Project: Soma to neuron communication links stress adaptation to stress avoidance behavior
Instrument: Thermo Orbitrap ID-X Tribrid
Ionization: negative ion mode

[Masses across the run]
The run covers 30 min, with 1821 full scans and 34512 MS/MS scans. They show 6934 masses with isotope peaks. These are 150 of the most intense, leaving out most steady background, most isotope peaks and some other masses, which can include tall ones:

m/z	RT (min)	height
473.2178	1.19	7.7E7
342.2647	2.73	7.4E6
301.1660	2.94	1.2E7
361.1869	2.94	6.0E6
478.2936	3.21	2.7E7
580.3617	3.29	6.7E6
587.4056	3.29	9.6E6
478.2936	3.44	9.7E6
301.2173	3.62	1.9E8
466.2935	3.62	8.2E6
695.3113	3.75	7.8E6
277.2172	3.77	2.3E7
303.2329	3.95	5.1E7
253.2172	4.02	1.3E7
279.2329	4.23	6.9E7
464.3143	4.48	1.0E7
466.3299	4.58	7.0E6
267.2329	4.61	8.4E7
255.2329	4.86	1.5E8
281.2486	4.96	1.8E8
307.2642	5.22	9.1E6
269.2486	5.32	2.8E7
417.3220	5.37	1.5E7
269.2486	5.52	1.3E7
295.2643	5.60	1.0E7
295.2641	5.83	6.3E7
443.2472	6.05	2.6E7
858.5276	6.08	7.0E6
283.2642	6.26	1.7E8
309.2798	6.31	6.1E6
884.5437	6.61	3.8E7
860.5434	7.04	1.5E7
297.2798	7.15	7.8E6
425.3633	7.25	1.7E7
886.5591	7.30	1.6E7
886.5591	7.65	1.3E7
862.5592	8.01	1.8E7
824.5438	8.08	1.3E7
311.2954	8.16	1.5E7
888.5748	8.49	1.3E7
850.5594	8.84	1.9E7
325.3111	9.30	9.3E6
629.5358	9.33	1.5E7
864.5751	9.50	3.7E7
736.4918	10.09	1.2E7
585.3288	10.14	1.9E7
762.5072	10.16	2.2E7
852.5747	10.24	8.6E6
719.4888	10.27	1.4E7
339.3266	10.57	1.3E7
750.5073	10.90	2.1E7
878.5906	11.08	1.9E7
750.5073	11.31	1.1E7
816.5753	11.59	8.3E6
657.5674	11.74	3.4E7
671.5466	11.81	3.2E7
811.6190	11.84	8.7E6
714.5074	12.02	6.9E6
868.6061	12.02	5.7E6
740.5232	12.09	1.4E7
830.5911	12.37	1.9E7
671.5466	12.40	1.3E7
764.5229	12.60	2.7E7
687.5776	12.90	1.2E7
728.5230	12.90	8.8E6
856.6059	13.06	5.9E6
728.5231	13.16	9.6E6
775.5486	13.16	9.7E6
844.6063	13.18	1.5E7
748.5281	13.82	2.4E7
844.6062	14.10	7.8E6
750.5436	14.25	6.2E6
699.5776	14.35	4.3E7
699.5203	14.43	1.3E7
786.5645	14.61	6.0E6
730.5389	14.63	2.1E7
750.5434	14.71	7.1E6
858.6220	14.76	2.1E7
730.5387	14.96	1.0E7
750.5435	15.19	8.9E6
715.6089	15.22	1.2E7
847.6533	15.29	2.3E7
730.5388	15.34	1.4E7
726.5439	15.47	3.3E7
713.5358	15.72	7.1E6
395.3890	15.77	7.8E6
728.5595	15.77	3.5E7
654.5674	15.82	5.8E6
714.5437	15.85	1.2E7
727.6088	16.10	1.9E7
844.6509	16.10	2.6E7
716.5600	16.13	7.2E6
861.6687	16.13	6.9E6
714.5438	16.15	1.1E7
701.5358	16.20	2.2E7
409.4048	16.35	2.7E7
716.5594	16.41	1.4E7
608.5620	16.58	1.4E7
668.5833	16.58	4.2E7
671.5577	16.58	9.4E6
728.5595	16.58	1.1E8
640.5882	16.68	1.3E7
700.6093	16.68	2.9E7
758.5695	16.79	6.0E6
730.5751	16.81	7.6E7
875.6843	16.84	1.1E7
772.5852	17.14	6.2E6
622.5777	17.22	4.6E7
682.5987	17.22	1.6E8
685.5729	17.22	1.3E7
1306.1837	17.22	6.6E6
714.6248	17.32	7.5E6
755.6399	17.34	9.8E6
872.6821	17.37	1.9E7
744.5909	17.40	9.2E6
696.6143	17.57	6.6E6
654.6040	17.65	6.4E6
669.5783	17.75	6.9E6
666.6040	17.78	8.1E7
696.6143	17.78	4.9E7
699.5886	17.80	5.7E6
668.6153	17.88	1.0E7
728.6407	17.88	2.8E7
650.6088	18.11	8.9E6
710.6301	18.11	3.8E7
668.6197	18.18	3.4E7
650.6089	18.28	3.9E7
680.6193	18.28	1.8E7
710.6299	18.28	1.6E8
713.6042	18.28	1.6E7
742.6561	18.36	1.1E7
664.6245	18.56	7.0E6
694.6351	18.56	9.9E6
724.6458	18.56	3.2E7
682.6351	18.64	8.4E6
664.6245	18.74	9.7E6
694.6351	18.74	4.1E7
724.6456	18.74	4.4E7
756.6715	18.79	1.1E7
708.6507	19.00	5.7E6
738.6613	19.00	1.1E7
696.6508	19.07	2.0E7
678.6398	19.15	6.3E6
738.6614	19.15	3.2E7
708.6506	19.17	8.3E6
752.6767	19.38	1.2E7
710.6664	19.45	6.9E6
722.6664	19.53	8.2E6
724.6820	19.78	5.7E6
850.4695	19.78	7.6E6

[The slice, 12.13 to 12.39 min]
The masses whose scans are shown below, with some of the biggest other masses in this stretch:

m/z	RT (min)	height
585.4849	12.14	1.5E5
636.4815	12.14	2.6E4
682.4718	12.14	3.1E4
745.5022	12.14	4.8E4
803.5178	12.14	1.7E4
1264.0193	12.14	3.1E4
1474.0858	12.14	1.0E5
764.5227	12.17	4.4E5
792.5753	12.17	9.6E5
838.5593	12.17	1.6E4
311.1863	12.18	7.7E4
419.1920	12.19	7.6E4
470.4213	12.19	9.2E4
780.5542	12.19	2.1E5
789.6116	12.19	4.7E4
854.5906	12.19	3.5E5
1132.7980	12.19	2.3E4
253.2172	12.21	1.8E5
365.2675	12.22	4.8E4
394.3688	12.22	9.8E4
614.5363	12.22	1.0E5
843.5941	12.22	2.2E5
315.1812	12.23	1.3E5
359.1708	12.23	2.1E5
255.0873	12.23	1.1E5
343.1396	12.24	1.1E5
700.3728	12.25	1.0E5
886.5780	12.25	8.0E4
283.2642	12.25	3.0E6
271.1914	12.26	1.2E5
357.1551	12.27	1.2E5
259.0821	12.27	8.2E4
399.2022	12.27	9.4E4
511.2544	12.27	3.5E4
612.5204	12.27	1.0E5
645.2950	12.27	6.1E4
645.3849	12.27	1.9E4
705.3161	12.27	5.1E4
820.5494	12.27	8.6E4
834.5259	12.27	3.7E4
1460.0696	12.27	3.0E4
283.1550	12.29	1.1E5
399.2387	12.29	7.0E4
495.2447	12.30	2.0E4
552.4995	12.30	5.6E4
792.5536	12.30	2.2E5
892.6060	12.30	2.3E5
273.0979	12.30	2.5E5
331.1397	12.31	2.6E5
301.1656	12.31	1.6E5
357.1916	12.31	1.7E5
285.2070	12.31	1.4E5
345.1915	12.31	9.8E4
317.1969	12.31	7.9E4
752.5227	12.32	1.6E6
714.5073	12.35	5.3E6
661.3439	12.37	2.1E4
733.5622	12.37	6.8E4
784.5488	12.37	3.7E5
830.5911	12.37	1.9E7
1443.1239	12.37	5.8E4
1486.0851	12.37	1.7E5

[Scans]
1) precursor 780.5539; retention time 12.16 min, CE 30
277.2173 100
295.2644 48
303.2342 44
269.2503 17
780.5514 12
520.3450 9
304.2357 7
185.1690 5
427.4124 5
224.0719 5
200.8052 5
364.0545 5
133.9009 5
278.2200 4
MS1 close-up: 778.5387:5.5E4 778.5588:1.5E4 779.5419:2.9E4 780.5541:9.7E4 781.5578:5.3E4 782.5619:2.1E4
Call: Ion C44H79NO8P-, likely [M-H]- of C44H80NO8P; structure open. Confidence 0.97. Likely class: Glycerophospholipids.
Peak assignments: 224.0719 C14H10NO2-; 277.2173 C18H29O2-; 295.2644 C19H35O2-; 780.5514 precursor

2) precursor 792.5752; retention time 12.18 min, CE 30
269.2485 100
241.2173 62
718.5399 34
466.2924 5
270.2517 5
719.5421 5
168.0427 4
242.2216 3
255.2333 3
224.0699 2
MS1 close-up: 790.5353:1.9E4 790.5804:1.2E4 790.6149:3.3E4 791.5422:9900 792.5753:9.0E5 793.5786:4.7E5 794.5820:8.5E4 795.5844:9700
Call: Lipid: PC 15:0_17:0 (C40H80NO8P, [M+CH3COO]-). Branching and the place of the chain on the backbone are not determined.
Peak assignments: 168.0427 C4H11NO4P-; 241.2173 C15H29O2-; 269.2485 C17H33O2-; 718.5399 C39H77NO8P-

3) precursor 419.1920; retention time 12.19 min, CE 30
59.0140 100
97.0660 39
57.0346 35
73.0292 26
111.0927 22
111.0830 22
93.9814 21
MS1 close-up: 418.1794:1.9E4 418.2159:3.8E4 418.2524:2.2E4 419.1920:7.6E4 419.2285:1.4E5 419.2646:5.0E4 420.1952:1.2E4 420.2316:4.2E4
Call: The ion is C19H31O10-. Confidence 0.98.
Peak assignments: 57.0346 C3H5O-; 59.0140 C2H3O2-; 73.0292 C3H5O2-; 97.0660 C6H9O-

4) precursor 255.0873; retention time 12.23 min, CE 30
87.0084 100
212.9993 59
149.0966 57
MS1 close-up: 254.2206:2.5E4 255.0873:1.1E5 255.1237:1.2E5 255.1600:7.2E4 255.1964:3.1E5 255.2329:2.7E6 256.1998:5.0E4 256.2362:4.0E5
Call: The ion is C12H15O6-. Confidence 0.95.
Peak assignments: 87.0084 C3H3O3-; 149.0966 C10H13O-

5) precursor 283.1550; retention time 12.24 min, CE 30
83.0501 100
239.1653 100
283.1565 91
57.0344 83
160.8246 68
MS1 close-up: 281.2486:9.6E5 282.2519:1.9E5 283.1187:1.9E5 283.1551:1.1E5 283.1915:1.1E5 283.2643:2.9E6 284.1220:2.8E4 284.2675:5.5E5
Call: The ion is C15H23O5-. Confidence 0.96.
Peak assignments: 57.0344 C3H5O-; 83.0501 C5H7O-; 239.1653 C14H23O3-; 283.1565 precursor
Ranked candidates for C15H24O5 [M-H]-: Harzianol acid, CC(=CC(=O)O)CC(C)CC(C)C(O)C1CCC(=O)O1: 0.09; CC(=O)CCC1C(C)CCC(C(C)C(=O)O)C1(O)C=O: 0.06; none of these: 0.85

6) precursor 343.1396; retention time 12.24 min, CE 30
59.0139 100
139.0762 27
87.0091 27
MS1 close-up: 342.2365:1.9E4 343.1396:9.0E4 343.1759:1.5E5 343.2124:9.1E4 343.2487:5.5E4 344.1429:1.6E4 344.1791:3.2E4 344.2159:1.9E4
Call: The ion is C16H23O8-. Confidence 0.97.
Peak assignments: 59.0139 C2H3O2-; 87.0091 C3H3O3-; 139.0762 C8H11O2-

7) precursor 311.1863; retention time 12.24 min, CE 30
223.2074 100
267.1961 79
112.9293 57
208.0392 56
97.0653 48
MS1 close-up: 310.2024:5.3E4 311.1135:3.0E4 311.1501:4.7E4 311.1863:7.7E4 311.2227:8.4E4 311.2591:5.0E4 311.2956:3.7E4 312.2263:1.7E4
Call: The ion is C17H27O5-. Confidence 0.94.
Peak assignments: 97.0653 C6H9O-; 223.2074 C15H27O-; 267.1961 C16H27O3-

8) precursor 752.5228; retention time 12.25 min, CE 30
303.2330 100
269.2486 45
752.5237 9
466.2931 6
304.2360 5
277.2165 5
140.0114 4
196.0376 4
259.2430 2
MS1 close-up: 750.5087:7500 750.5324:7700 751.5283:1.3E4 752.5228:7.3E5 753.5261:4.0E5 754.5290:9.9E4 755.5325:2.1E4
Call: [M-H]- of PE 17:0_20:4, C42H76NO8P (rule-based lipid annotation).
Peak assignments: 269.2486 C17H33O2-; 277.2165 C18H29O2-; 303.2330 C20H31O2-; 466.2931 C22H45NO7P-; 752.5237 precursor

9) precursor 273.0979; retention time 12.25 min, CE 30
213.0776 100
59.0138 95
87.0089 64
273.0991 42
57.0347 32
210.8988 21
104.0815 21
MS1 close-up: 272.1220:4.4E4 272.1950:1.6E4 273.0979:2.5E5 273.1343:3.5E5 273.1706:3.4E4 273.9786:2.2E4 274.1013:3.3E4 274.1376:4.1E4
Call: The ion is C12H17O7-. Confidence 0.99.
Peak assignments: 57.0347 C3H5O-; 59.0138 C2H3O2-; 87.0089 C3H3O3-; 213.0776 C10H13O5-; 273.0991 precursor

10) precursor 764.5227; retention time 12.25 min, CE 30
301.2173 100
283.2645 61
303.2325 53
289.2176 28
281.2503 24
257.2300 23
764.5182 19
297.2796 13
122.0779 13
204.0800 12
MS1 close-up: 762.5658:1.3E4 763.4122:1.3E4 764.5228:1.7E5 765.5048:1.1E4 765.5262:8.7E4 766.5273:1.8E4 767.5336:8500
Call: Ion C43H75NO8P-, likely [M-H]- of C43H76NO8P; structure open. Confidence 0.96. Likely class: Glycerophospholipids.
Peak assignments: 204.0800 C8H15NO3P-; 283.2645 C18H35O2-; 289.2176 C19H29O2-; 297.2796 C19H37O2-; 301.2173 C20H29O2-; 303.2325 C20H31O2-; 764.5182 precursor

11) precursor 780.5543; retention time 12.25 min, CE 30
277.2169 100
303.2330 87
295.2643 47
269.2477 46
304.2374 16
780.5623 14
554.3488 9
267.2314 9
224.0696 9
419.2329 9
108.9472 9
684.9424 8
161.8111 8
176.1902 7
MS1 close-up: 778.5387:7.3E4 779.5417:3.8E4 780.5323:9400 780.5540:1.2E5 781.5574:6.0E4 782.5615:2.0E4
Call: Ion C44H79NO8P-, likely [M-H]- of C44H80NO8P; structure open. Confidence 0.96.
Peak assignments: 224.0696 C7H15NO5P-; 269.2477 C17H33O2-; 277.2169 C18H29O2-; 295.2643 C19H35O2-; 303.2330 C20H31O2-; 780.5623 precursor

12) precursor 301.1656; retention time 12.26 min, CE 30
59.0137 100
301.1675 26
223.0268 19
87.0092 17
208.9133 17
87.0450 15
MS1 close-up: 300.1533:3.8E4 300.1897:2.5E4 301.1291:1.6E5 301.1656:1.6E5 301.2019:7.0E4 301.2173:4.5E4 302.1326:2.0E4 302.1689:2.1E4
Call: The ion is C15H25O6-. Confidence 0.94.
Peak assignments: 59.0137 C2H3O2-; 87.0092 C3H3O3-; 87.0450 C4H7O2-; 301.1675 precursor

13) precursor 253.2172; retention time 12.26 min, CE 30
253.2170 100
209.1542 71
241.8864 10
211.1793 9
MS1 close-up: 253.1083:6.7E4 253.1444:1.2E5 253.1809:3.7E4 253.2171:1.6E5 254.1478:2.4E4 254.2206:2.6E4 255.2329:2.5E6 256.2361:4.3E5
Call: The ion is C16H29O2-. Possibly formed in the source. Confidence 1.00.
Peak assignments: 209.1542 C13H21O2-; 253.2170 precursor

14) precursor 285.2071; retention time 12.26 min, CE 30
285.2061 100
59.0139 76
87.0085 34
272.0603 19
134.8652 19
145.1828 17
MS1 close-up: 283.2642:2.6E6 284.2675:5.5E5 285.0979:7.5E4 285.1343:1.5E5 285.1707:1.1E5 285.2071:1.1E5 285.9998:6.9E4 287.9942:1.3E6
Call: The ion is C16H29O4-. Confidence 0.96.
Peak assignments: 59.0139 C2H3O2-; 87.0085 C3H3O3-; 285.2061 precursor

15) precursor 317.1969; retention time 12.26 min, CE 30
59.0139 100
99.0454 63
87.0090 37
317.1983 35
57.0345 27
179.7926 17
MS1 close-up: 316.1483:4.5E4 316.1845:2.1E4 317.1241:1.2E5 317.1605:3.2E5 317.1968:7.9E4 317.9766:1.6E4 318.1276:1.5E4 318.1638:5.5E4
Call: The ion is C16H29O6-. Confidence 0.98.
Peak assignments: 57.0345 C3H5O-; 59.0139 C2H3O2-; 87.0090 C3H3O3-; 99.0454 C5H7O2-; 317.1983 precursor

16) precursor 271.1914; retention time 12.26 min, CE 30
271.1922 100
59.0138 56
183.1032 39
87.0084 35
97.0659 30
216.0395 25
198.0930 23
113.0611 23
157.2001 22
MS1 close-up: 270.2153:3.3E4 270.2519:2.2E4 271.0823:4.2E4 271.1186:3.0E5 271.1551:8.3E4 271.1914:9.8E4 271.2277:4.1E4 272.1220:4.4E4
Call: The ion is C15H27O4-. Confidence 0.99.
Peak assignments: 59.0138 C2H3O2-; 87.0084 C3H3O3-; 97.0659 C6H9O-; 113.0611 C6H9O2-; 183.1032 C10H15O3-; 271.1922 precursor

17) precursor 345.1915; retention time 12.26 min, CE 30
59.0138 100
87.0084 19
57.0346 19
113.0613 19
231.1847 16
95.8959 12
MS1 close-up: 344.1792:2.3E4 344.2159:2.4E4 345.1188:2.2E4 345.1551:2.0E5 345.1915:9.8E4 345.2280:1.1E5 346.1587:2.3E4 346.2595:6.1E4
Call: The ion is C17H29O7-. Confidence 0.98.
Peak assignments: 57.0346 C3H5O-; 59.0138 C2H3O2-; 87.0084 C3H3O3-; 113.0613 C6H9O2-

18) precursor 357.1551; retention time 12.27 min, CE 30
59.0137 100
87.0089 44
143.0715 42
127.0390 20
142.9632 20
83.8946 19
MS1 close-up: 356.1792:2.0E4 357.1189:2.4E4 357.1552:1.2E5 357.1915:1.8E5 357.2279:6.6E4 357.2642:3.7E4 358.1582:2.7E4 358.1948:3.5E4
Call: The ion is C17H25O8-. Confidence 0.96.
Peak assignments: 59.0137 C2H3O2-; 87.0089 C3H3O3-; 143.0715 C7H11O3-

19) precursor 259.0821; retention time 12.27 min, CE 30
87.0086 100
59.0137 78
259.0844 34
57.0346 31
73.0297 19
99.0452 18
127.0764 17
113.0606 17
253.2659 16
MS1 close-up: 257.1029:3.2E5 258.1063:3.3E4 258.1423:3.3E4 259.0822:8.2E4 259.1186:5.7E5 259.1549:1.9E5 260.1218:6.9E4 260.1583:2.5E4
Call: The ion is C11H15O7-. Confidence 0.99.
Peak assignments: 57.0346 C3H5O-; 59.0137 C2H3O2-; 73.0297 C3H5O2-; 87.0086 C3H3O3-; 99.0452 C5H7O2-; 113.0606 C6H9O2-; 127.0764 C7H11O2-; 259.0844 precursor

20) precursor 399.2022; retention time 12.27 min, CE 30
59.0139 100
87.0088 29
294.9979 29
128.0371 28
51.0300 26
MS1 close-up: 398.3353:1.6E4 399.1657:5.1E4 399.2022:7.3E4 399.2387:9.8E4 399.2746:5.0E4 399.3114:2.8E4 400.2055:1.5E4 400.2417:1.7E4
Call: The ion is C20H31O8-. Confidence 0.90.
Peak assignments: 59.0139 C2H3O2-; 87.0088 C3H3O3-

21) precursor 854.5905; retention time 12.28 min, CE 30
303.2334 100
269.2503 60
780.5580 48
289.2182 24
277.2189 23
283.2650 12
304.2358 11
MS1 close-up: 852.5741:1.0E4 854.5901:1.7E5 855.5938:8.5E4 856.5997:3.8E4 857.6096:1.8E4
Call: PC 18:0_19:4, C45H82NO8P, [M+CH3COO]-; phosphatidylcholine by its class-specific fragments. Double-bond positions are not determined.
Peak assignments: 283.2650 C18H35O2-; 289.2182 C19H29O2-; 303.2334 C20H31O2-

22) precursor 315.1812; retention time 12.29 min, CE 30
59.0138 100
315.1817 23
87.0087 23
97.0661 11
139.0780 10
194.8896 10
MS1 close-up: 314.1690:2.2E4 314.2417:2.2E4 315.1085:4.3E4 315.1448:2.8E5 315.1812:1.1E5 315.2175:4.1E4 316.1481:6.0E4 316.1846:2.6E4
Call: The ion is C16H27O6-. Confidence 0.99.
Peak assignments: 59.0138 C2H3O2-; 87.0087 C3H3O3-; 97.0661 C6H9O-; 315.1817 precursor

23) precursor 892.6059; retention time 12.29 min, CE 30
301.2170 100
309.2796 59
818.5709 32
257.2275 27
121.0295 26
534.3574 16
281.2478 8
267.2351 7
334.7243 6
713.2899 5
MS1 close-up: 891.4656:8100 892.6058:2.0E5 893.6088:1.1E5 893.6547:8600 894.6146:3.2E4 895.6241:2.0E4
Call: Fragments are those of a phosphatidylcholine. Mass fits PC 20:1_20:5, C48H84NO8P, as [M+CH3COO]-.
Peak assignments: 121.0295 C7H5O2-; 257.2275 C19H29-; 281.2478 C18H33O2-; 301.2170 C20H29O2-; 309.2796 C20H37O2-; 534.3574 C27H53NO7P-; 818.5709 C47H81NO8P-

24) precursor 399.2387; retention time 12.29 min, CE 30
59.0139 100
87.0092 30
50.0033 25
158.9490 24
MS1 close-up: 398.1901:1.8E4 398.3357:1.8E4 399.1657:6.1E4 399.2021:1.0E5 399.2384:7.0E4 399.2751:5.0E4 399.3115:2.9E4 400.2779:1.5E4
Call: The ion is C21H35O7-. Confidence 0.90.
Peak assignments: 59.0139 C2H3O2-; 87.0092 C3H3O3-

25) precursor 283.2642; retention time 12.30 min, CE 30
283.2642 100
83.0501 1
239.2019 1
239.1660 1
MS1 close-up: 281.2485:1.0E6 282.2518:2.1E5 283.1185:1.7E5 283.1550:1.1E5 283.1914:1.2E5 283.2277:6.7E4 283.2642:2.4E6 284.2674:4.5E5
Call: The ion is C18H35O2-. Possibly formed in the source. Confidence 0.98.
Peak assignments: 83.0501 C5H7O-; 239.2019 C15H27O2-; 283.2642 precursor

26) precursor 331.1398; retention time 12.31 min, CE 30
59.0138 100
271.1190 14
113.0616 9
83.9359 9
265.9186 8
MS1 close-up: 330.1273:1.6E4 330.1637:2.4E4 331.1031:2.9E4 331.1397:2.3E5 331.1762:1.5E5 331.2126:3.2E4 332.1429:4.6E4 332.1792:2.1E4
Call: The ion is C15H23O8-. Confidence 0.99.
Peak assignments: 59.0138 C2H3O2-; 113.0616 C6H9O2-; 271.1190 C13H19O6-

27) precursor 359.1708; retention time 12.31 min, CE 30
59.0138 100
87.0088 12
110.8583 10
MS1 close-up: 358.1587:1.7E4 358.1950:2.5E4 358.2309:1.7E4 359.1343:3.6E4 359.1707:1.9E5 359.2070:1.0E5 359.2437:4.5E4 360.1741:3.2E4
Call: The ion is C17H27O8-. Confidence 0.93.
Peak assignments: 59.0138 C2H3O2-; 87.0088 C3H3O3-

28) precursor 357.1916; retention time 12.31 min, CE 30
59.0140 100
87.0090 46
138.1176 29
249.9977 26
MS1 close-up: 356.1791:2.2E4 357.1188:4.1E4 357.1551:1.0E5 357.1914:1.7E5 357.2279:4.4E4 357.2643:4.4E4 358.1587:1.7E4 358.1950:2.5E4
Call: The ion is C18H29O7-. Confidence 0.94.
Peak assignments: 59.0140 C2H3O2-; 87.0090 C3H3O3-

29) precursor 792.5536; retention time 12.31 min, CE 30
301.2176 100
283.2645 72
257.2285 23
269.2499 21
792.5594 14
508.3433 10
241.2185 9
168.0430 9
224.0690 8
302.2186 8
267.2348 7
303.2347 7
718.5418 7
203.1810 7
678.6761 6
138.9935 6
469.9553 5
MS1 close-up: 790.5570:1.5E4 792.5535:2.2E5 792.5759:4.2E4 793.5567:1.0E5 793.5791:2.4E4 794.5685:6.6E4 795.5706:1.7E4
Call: Ion C45H79NO8P-, likely [M-H]- of C45H80NO8P; structure open. Confidence 0.98. Likely class: Glycerophospholipids.
Peak assignments: 168.0430 C4H11NO4P-; 203.1810 C15H23-; 224.0690 C7H15NO5P-; 283.2645 C18H35O2-; 301.2176 C20H29O2-; 792.5594 precursor

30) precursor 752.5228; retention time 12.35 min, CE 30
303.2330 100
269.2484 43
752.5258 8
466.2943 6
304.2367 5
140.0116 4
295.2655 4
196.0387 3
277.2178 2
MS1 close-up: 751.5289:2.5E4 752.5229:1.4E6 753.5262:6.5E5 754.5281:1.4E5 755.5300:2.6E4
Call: PE 17:0_20:4, C42H76NO8P, [M-H]-; phosphatidylethanolamine by its class-specific fragments.
Peak assignments: 140.0116 C2H7NO4P-; 269.2484 C17H33O2-; 303.2330 C20H31O2-; 466.2943 C22H45NO7P-; 752.5258 precursor

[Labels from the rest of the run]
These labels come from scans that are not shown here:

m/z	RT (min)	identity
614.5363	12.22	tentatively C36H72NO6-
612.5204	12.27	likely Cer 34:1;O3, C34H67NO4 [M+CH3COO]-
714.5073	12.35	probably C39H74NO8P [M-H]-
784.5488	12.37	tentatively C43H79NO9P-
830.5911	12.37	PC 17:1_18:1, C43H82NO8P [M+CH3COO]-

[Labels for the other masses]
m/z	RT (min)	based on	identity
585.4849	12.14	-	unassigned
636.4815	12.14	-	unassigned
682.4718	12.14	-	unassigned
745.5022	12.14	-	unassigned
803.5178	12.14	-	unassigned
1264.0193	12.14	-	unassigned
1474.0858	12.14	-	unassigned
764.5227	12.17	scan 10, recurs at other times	probably C43H76NO8P [M-H]- (perhaps background, or a peak's tail)
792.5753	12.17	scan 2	PC 15:0_17:0, C40H80NO8P [M+CH3COO]-
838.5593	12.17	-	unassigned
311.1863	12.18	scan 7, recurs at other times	C17H27O5- (perhaps background, or a peak's tail)
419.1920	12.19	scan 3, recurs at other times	C19H31O10- (perhaps background, or a peak's tail)
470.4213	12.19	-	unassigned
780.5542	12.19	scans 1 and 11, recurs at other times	probably C44H80NO8P [M-H]- (perhaps background, or a peak's tail)
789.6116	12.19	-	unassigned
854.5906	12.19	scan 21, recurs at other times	PC 18:0_19:4, C45H82NO8P [M+CH3COO]- (perhaps background, or a peak's tail)
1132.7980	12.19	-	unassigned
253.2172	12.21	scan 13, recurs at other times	C16H29O2- (perhaps background, or a peak's tail)
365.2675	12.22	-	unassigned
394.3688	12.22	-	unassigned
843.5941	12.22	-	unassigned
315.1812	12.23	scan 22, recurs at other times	C16H27O6- (perhaps background, or a peak's tail)
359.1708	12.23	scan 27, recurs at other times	C17H27O8- (perhaps background, or a peak's tail)
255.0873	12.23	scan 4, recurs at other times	C12H15O6- (perhaps background, or a peak's tail)
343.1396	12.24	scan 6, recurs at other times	C16H23O8- (perhaps background, or a peak's tail)
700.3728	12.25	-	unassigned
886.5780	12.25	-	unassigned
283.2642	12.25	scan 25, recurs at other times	C18H35O2- (perhaps background, or a peak's tail)
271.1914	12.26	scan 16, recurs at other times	C15H27O4- (perhaps background, or a peak's tail)
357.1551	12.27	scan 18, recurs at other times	C17H25O8- (perhaps background, or a peak's tail)
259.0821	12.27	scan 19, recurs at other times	C11H15O7- (perhaps background, or a peak's tail)
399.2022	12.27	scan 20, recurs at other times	C20H31O8- (perhaps background, or a peak's tail)
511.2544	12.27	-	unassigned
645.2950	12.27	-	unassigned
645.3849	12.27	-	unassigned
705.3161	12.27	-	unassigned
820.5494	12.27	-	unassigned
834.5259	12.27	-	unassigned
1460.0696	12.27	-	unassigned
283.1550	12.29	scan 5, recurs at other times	C15H23O5- (perhaps background, or a peak's tail)
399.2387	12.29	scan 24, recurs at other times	C21H35O7- (perhaps background, or a peak's tail)
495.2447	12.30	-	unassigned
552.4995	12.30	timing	probably [M-H]- of the molecule that gives 612.5204 (likely Cer 34:1;O3)
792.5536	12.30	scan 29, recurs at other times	probably C45H80NO8P [M-H]- (perhaps background, or a peak's tail)
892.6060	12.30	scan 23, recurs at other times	PC 20:1_20:5, C48H84NO8P [M+CH3COO]- (perhaps background, or a peak's tail)
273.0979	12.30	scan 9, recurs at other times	C12H17O7- (perhaps background, or a peak's tail)
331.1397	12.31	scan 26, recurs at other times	C15H23O8- (perhaps background, or a peak's tail)
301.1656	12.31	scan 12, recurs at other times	C15H25O6- (perhaps background, or a peak's tail)
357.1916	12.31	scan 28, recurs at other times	C18H29O7- (perhaps background, or a peak's tail)
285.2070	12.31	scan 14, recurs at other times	C16H29O4- (perhaps background, or a peak's tail)
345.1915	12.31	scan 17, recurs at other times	C17H29O7- (perhaps background, or a peak's tail)
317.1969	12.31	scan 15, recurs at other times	C16H29O6- (perhaps background, or a peak's tail)
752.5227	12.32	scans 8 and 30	PE 17:0_20:4, C42H76NO8P [M-H]-
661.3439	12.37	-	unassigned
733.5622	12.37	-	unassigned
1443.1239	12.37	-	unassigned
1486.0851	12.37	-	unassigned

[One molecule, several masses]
- At 12.27 min, 2 masses probably come from one molecule, likely Cer 34:1;O3 (C34H67NO4): 612.5204 [M+CH3COO]- and 552.4995 [M-H]-.